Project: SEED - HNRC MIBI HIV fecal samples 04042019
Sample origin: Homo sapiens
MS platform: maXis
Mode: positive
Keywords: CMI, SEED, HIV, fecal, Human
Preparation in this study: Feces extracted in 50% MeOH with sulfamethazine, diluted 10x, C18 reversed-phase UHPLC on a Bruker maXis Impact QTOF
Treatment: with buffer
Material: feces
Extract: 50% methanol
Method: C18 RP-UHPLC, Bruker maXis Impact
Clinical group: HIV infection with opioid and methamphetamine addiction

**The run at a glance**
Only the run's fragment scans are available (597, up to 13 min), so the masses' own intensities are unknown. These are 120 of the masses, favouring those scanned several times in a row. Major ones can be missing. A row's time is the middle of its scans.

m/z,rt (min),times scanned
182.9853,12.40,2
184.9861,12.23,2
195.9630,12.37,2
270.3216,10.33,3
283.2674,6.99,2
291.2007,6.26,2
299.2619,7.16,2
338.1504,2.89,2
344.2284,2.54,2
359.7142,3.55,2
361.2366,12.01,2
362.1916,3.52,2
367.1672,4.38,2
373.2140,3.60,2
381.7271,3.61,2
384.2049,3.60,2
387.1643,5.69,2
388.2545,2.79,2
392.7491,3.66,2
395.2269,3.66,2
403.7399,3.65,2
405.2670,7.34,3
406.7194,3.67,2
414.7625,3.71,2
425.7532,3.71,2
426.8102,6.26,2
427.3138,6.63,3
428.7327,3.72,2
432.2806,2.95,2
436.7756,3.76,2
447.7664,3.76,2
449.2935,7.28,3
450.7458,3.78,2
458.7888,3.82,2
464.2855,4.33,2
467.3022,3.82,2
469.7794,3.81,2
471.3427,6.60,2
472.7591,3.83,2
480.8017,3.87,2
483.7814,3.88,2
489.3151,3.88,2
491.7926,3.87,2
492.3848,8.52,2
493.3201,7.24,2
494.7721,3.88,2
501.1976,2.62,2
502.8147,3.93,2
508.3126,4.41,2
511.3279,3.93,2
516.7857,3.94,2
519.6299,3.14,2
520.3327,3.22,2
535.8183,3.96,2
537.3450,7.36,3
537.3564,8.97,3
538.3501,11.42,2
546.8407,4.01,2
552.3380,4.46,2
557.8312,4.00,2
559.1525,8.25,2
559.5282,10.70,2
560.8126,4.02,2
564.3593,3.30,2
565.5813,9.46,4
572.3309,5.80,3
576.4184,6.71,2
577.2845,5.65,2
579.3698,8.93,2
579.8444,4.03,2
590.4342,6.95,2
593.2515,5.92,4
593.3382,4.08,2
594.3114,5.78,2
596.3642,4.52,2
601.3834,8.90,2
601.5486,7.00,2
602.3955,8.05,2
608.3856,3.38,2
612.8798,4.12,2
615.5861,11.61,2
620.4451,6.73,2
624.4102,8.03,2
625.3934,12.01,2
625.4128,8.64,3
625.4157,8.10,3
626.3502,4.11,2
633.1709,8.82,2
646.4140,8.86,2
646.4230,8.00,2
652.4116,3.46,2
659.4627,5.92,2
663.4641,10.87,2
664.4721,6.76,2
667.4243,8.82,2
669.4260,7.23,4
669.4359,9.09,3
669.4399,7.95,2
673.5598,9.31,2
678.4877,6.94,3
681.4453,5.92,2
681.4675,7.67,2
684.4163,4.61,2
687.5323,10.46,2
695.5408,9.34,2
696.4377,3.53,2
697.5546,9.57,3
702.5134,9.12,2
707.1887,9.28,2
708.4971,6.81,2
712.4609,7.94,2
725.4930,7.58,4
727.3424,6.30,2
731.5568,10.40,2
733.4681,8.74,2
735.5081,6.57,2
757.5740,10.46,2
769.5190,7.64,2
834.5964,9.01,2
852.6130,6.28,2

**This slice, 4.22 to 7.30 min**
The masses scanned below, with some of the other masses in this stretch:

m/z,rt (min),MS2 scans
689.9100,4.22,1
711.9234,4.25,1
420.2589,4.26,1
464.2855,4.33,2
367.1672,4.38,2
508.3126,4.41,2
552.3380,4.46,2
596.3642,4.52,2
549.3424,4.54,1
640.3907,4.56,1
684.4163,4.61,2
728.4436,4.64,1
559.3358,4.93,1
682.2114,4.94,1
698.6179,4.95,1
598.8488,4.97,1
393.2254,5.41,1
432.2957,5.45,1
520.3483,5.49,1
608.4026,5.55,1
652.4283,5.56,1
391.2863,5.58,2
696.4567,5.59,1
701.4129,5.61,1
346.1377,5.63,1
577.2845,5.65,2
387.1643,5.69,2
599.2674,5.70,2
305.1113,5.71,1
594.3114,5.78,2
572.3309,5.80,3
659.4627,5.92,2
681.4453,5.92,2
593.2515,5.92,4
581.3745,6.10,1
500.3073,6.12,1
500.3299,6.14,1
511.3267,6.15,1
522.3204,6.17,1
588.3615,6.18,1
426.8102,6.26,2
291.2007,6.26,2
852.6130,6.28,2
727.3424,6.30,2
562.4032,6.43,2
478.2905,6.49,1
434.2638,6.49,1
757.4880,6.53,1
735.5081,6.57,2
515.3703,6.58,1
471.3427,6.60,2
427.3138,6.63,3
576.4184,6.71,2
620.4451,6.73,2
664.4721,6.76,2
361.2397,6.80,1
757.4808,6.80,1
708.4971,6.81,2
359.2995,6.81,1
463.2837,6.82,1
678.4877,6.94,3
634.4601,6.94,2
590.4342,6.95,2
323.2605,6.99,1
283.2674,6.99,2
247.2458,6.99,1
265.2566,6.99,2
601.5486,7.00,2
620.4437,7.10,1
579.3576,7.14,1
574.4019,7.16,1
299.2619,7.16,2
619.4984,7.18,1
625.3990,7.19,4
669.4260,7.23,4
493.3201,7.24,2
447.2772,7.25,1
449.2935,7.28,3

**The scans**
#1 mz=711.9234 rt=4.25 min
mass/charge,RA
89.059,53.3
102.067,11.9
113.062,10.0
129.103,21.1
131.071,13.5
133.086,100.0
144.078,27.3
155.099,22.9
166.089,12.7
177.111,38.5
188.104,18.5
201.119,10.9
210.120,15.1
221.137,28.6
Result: Low-mass fragments fit 131.071 C6H11O3+, 129.103 C6H13N2O+, 89.059 C4H9O2+. Possible markers: 89.059 (polyethylene glycol unit). No confident formula. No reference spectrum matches.

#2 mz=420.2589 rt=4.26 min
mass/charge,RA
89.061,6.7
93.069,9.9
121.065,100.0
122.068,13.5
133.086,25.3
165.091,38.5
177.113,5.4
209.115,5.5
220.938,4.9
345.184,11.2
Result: [M+NH4]+ of C20H34O8, probably OCCOCCOCCOCCOCCOCCOCCOc1ccccc1. Likely class: Phenol ethers.
Fragment ions:
  177.113 C8H17O4+ (piece *CCOCCOCCOCCO)
  165.091 C10H13O2+ (piece *CCOCCOc1ccccc1)
  121.065 C8H9O+ (piece *CCOc1ccccc1)
  89.061 C4H9O2+ (piece *CCOCCO)
Possible structures for C20H34O8 [M+NH4]+ (probability):
  OCCOCCOCCOCCOCCOCCOCCOc1ccccc1, p=76%
  something else, p=24%

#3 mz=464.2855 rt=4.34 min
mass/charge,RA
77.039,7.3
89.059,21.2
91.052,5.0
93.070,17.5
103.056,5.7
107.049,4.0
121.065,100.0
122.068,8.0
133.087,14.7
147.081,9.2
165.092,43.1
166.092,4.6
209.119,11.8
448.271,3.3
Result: Tentatively OCCOCCOCCOCCOCCOCCOCCOCCOc1ccccc1 (C22H38O9, [M+NH4]+). Likely class: Phenol ethers.
Fragment ions:
  165.092 C10H13O2+
  147.081 C10H11O+
  121.065 C8H9O+
  107.049 C7H7O+
  93.070 C7H9+
  89.059 C4H9O2+
  77.039 C6H5+
Possible structures for C22H38O9 [M+NH4]+ (probability):
  OCCOCCOCCOCCOCCOCCOCCOCCOc1ccccc1, p=65%
  something else, p=35%

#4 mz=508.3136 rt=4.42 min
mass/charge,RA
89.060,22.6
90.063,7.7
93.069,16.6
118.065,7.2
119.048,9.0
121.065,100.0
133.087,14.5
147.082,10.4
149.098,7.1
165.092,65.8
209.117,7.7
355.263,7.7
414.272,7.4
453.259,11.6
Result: [M+NH4]+ of C24H42O10, probably OCCOCCOCCOCCOCCOCCOCCOCCOCCOc1ccccc1. Likely class: Phenol ethers.
Fragment ions:
  414.272 C18H40NO9+ loss of C6H6O
  209.117 C12H17O3+ (piece *CCOCCOCCOc1ccccc1)
  165.092 C10H13O2+ (piece *CCOCCOc1ccccc1)
  147.082 C10H11O+
  121.065 C8H9O+ (piece *CCOc1ccccc1)
  93.069 C7H9+
  89.060 C4H9O2+ (piece *CCOCCO)
Possible structures for C24H42O10 [M+NH4]+ (probability):
  OCCOCCOCCOCCOCCOCCOCCOCCOCCOc1ccccc1, p=73%
  something else, p=27%

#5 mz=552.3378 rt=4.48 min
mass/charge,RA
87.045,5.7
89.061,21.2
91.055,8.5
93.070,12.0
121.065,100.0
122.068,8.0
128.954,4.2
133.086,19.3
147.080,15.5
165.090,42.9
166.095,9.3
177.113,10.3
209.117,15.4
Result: [M+NH4]+ of C26H46O11, probably OCCOCCOCCOCCOCCOCCOCCOCCOCCOCCOc1ccccc1. Likely class: Phenol ethers.
Fragment ions:
  209.117 C12H17O3+ (piece *CCOCCOCCOc1ccccc1)
  177.113 C8H17O4+ (piece *CCOCCOCCOCCO)
  165.090 C10H13O2+ (piece *CCOCCOc1ccccc1)
  147.080 C10H11O+
  121.065 C8H9O+ (piece *CCOc1ccccc1)
  93.070 C7H9+
  91.055 C7H7+
  89.061 C4H9O2+ (piece *CCOCCO)
  87.045 C4H7O2+
Possible structures for C26H46O11 [M+NH4]+ (probability):
  OCCOCCOCCOCCOCCOCCOCCOCCOCCOCCOc1ccccc1, p=73%
  something else, p=27%

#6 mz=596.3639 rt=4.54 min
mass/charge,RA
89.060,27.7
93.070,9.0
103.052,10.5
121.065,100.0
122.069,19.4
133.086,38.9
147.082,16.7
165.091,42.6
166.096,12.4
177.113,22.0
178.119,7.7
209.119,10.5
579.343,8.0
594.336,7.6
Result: [M+NH4]+ of C28H50O12, probably OCCOCCOCCOCCOCCOCCOCCOCCOCCOCCOCCOc1ccccc1. Likely class: Phenol ethers.
Fragment ions:
  209.119 C15H15N+•
  177.113 C8H17O4+ (piece *CCOCCOCCOCCO)
  165.091 C10H13O2+ (piece *CCOCCOc1ccccc1)
  121.065 C8H9O+ (piece *CCOc1ccccc1)
  93.070 C7H9+
  89.060 C4H9O2+ (piece *CCOCCO)
Possible structures for C28H50O12 [M+NH4]+ (probability):
  OCCOCCOCCOCCOCCOCCOCCOCCOCCOCCOCCOc1ccccc1, p=74%
  something else, p=26%

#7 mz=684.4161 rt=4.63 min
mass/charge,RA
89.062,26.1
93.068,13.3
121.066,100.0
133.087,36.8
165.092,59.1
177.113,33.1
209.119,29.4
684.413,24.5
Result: Ion formula C32H62NO14+; adduct and structure open. A better scan would help confirm this.

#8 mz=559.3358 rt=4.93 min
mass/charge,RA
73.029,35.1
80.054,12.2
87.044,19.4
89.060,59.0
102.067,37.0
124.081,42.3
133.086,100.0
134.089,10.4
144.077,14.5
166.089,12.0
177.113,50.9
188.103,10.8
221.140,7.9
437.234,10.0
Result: Low-mass fragments fit 89.060 C4H9O2+, 87.044 C4H7O2+, 73.029 C3H5O2+. Possible markers: 89.060 (polyethylene glycol unit). No confident formula. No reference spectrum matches.

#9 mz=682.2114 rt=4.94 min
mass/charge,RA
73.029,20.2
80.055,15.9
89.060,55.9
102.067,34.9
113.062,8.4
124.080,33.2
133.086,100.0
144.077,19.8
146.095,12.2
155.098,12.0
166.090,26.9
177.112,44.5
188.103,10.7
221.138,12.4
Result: Low-mass fragments fit 89.060 C4H9O2+, 73.029 C3H5O2+. Possible markers: 89.060 (polyethylene glycol unit). No confident formula. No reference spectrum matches.

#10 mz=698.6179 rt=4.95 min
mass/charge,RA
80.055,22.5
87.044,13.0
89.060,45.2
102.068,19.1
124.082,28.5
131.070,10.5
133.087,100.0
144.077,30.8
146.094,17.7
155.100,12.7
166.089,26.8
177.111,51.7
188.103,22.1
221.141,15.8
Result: Low-mass fragments fit 144.077 C5H10N3O2+, 89.060 C4H9O2+, 87.044 C4H7O2+. Possible markers: 89.060 (polyethylene glycol unit). No confident formula. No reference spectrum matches.

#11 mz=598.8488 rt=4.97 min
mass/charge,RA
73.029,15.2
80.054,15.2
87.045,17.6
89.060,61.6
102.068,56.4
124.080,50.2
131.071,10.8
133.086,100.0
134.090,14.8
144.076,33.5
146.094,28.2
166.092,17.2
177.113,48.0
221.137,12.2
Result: Low-mass fragments fit 144.076 C5H10N3O2+, 131.071 C6H11O3+, 89.060 C4H9O2+, 87.045 C4H7O2+, 73.029 C3H5O2+. Possible markers: 89.060 (polyethylene glycol unit). No confident formula. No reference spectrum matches.

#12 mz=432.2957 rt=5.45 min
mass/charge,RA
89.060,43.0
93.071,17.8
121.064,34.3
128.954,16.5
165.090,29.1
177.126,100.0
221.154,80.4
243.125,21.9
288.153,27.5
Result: Ion C22H42NO7+, likely [M+NH4]+ of C22H38O7; structure open. A better scan would help confirm this.
Fragment ions:
  221.154 C14H21O2+
  165.090 C10H13O2+
  121.064 C8H9O+
  93.071 C7H9+
  89.060 C4H9O2+
Possible structures for C22H38O7 [M+NH4]+ (probability):
  CC(C)(C)c1ccc(OCCOCCOCCOCCOCCOCCO)cc1 (in silico), p=11%
  something else, p=89%

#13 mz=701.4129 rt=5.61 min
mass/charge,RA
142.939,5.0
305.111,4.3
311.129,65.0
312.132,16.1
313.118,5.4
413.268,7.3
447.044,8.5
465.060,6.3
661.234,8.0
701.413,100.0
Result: Ion C34H62NaO13+, likely [M+Na]+ of C34H62O13; structure open. This ion alone may not settle the call.
Fragment ions:
  701.413 C34H62NaO13+ (precursor)
  311.129 C19H19O4+

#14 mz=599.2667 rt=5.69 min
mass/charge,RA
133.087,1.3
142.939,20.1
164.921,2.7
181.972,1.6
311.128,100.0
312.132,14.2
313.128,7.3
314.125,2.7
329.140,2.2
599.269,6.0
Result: Ion formula probably C34H37N4O6+. What was isolated is the M+2 isotope of that ion.

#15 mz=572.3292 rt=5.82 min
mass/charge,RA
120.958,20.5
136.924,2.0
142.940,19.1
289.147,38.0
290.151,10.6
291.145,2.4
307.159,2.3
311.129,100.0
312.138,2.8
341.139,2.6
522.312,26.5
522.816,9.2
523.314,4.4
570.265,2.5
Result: No confident formula. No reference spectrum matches.

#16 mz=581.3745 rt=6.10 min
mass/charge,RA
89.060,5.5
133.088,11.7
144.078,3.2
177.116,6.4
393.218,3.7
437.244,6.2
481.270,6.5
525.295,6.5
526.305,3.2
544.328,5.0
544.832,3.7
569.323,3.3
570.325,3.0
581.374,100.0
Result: Low-mass fragments fit 89.060 C4H9O2+. Possible markers: 89.060 (polyethylene glycol unit). No confident formula. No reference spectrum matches.

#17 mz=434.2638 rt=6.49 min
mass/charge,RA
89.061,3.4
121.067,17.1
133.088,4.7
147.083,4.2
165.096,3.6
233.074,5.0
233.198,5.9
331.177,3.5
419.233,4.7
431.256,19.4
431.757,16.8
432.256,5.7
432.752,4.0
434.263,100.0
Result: No confident formula. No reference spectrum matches.

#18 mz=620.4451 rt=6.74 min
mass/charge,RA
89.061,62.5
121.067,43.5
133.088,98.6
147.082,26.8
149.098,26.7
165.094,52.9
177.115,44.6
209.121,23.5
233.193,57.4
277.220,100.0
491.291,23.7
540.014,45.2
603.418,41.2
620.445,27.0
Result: Losses from the precursor: NH3 to 603.418. No confident formula. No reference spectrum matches.

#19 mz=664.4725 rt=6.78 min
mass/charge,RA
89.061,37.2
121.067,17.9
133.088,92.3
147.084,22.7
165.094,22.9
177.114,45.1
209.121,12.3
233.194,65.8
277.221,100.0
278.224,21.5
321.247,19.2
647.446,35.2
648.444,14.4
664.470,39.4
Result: Losses from the precursor: NH3 to 647.446. No confident formula. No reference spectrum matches.

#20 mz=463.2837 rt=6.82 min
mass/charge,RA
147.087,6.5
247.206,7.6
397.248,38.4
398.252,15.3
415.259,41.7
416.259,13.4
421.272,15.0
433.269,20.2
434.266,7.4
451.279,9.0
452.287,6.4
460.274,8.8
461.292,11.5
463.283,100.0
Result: Losses from the precursor: C2H2O to 421.272. No confident formula. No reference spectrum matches.

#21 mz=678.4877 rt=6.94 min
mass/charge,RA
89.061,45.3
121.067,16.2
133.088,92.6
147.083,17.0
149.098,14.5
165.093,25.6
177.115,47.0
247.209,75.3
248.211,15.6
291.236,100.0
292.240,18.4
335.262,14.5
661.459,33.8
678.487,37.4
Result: Losses from the precursor: NH3 to 661.459. No confident formula. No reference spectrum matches.

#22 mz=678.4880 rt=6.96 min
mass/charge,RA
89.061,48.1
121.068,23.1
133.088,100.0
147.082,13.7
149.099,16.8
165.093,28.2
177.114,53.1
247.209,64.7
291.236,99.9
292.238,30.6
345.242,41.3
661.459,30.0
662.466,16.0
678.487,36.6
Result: Low-mass fragments fit 89.061 C4H9O2+. Possible markers: 89.061 (polyethylene glycol unit). No confident formula. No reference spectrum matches.

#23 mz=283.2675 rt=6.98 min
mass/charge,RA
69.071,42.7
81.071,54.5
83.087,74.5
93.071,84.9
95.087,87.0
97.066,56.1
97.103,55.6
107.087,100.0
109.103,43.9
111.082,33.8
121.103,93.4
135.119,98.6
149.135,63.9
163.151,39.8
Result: No confident formula. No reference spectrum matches.

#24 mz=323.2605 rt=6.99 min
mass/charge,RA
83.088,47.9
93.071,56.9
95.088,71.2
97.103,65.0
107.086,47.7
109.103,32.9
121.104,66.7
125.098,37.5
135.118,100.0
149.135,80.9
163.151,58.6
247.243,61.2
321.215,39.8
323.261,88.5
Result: Low-mass fragments fit 107.086 C8H11+. No confident formula. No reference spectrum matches.

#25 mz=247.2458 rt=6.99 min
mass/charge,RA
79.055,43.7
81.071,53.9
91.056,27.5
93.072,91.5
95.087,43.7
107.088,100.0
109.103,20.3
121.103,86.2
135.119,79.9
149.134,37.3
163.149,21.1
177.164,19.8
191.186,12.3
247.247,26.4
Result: No confident formula. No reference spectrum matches.

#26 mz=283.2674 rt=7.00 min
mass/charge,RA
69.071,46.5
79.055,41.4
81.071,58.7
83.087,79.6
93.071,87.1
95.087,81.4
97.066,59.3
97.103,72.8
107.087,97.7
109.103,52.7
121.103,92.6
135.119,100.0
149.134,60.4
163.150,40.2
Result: No confident formula. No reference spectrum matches.

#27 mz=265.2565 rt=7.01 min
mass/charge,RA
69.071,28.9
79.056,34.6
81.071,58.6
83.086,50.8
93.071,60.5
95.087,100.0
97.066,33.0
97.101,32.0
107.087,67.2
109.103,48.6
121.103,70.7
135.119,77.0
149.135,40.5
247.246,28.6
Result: Losses from the precursor: H2O to 247.246. No confident formula. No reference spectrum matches.

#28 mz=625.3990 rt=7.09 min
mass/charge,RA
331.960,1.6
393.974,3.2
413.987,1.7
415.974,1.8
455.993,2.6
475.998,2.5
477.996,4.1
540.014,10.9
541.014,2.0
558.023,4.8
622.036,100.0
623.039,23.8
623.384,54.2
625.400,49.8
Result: Ion formula probably C34H57O10+. This spectrum alone may not be enough to confirm it. Some main peaks are unassigned, so the spectrum may be mixed.

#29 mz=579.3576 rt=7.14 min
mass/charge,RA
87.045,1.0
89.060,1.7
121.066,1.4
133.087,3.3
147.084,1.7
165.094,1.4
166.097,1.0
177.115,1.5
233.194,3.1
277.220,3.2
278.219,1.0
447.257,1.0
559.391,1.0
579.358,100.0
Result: Low-mass fragments fit 166.097 C8H12N3O+, 89.060 C4H9O2+. Possible markers: 89.060 (polyethylene glycol unit). No confident formula. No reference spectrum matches.

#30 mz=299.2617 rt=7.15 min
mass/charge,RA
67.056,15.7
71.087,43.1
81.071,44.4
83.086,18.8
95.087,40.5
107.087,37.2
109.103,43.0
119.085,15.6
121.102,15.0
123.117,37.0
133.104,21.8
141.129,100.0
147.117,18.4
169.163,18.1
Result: Low-mass fragments fit 95.087 C7H11+, 83.086 C6H11+. No confident formula. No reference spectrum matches.

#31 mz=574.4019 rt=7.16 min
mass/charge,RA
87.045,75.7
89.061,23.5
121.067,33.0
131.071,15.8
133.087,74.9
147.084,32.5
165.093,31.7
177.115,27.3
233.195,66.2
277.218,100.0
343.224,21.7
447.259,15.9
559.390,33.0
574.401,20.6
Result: Low-mass fragments fit 131.071 C6H11O3+, 89.061 C4H9O2+. Possible markers: 89.061 (polyethylene glycol unit). No confident formula. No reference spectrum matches.

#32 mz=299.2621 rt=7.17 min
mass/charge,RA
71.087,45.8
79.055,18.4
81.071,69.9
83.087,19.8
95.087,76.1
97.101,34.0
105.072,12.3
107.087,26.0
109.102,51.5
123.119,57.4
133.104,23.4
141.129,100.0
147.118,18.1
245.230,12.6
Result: Losses from the precursor: 3 H2O to 245.230. Low-mass fragments fit 97.101 C7H13+, 81.071 C6H9+, 79.055 C6H7+. No confident formula. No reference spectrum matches.

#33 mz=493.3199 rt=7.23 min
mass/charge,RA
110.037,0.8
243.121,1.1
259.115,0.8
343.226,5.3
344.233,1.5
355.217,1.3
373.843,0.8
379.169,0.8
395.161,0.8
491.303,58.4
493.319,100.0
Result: Formula candidates: C25H49O7S+, score 0.61. Top candidate: [M+H]+ of C25H48O7S. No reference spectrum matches.

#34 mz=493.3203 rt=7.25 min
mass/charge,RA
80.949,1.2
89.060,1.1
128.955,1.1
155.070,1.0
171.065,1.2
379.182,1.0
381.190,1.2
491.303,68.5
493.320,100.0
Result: Formula candidates: C25H49O7S+, score 0.23. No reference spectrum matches.

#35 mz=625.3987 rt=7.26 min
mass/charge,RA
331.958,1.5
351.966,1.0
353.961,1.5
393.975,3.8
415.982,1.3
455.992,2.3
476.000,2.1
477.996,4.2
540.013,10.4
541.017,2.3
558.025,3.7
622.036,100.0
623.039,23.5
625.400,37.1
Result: Ion formula probably C34H57O10+. This spectrum alone may not be enough to confirm it. Some main peaks are unassigned, so the spectrum may be mixed.

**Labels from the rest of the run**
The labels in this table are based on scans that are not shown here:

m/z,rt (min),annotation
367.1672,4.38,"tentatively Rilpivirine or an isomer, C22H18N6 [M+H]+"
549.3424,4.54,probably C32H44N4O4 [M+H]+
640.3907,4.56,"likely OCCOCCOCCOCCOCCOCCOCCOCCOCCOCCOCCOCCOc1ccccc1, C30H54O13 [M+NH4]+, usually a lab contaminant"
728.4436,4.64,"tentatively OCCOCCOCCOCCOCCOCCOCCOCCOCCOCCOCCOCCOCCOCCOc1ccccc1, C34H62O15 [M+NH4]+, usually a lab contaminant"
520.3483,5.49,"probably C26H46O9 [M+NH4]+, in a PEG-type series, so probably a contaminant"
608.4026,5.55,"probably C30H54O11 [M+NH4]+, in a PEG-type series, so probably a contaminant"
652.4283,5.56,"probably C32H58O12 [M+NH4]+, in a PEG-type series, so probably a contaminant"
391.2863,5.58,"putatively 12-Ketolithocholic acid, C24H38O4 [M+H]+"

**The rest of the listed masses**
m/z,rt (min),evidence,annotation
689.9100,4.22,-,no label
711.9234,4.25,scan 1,no label
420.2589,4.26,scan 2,"likely OCCOCCOCCOCCOCCOCCOCCOc1ccccc1, C20H34O8 [M+NH4]+, usually a lab contaminant"
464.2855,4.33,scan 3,"tentatively OCCOCCOCCOCCOCCOCCOCCOCCOc1ccccc1, C22H38O9 [M+NH4]+, usually a lab contaminant"
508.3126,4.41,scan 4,"likely OCCOCCOCCOCCOCCOCCOCCOCCOCCOc1ccccc1, C24H42O10 [M+NH4]+, usually a lab contaminant"
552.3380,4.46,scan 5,"likely OCCOCCOCCOCCOCCOCCOCCOCCOCCOCCOc1ccccc1, C26H46O11 [M+NH4]+, usually a lab contaminant"
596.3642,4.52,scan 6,"likely OCCOCCOCCOCCOCCOCCOCCOCCOCCOCCOCCOc1ccccc1, C28H50O12 [M+NH4]+, usually a lab contaminant"
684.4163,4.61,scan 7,"probably C32H62NO14+, in a PEG-type series, so probably a contaminant"
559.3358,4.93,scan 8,no label
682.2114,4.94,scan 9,no label
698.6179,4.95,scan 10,no label
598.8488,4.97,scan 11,no label
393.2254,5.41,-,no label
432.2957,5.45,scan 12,"probably C22H38O7 [M+NH4]+, in a PEG-type series, so probably a contaminant"
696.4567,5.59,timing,probably [M+NH4]+ of the molecule that gives 701.4129 (C34H62O13)
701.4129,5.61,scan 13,probably C34H62O13 [M+Na]+
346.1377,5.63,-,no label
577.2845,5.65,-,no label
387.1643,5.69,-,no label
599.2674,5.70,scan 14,perhaps an isotope peak of C34H37N4O6+
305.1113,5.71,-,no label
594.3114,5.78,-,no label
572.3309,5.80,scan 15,no label
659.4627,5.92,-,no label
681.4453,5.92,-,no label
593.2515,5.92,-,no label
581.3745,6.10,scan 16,no label
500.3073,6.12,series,"probably an ethoxylated polymer, in a series 44.026 Da apart in neutral mass"
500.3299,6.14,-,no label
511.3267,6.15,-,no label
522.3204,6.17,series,"probably an ethoxylated polymer, in a series 44.026 Da apart in neutral mass"
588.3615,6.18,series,"probably an ethoxylated polymer, in a series 44.026 Da apart in neutral mass"
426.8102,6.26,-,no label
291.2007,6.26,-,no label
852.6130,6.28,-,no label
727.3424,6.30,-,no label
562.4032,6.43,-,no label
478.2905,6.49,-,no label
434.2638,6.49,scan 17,no label
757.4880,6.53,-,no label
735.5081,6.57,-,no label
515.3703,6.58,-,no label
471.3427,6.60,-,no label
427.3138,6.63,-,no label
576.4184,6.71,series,"probably an ethoxylated polymer, in a series 44.026 Da apart in neutral mass"
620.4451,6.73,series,"probably an ethoxylated polymer, in a series 44.026 Da apart in neutral mass"
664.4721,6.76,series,"probably an ethoxylated polymer, in a series 44.026 Da apart in neutral mass"
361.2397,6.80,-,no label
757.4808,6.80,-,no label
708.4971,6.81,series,"probably an ethoxylated polymer, in a series 44.026 Da apart in neutral mass"
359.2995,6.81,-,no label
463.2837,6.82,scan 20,no label
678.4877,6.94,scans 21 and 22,no label
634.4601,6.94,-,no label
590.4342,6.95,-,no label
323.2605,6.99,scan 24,no label
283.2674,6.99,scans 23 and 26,no label
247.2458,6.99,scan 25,no label
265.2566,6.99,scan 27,no label
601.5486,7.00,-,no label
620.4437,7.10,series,"probably an ethoxylated polymer, in a series 44.026 Da apart in neutral mass"
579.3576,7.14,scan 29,no label
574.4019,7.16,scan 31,no label
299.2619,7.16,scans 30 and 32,no label
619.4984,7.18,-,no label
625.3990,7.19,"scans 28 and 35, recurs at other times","tentatively C34H57O10+ (the spectrum may be mixed) (perhaps background, or a peak's tail)"
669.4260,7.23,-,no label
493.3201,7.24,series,"probably an ethoxylated polymer, in a series 44.026 Da apart in neutral mass"
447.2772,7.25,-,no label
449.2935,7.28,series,"probably an ethoxylated polymer, in a series 44.026 Da apart in neutral mass"

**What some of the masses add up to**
- At 5.61 min, 2 masses probably come from one molecule, C34H62O13: 701.4129 [M+Na]+ and 696.4567 [M+NH4]+.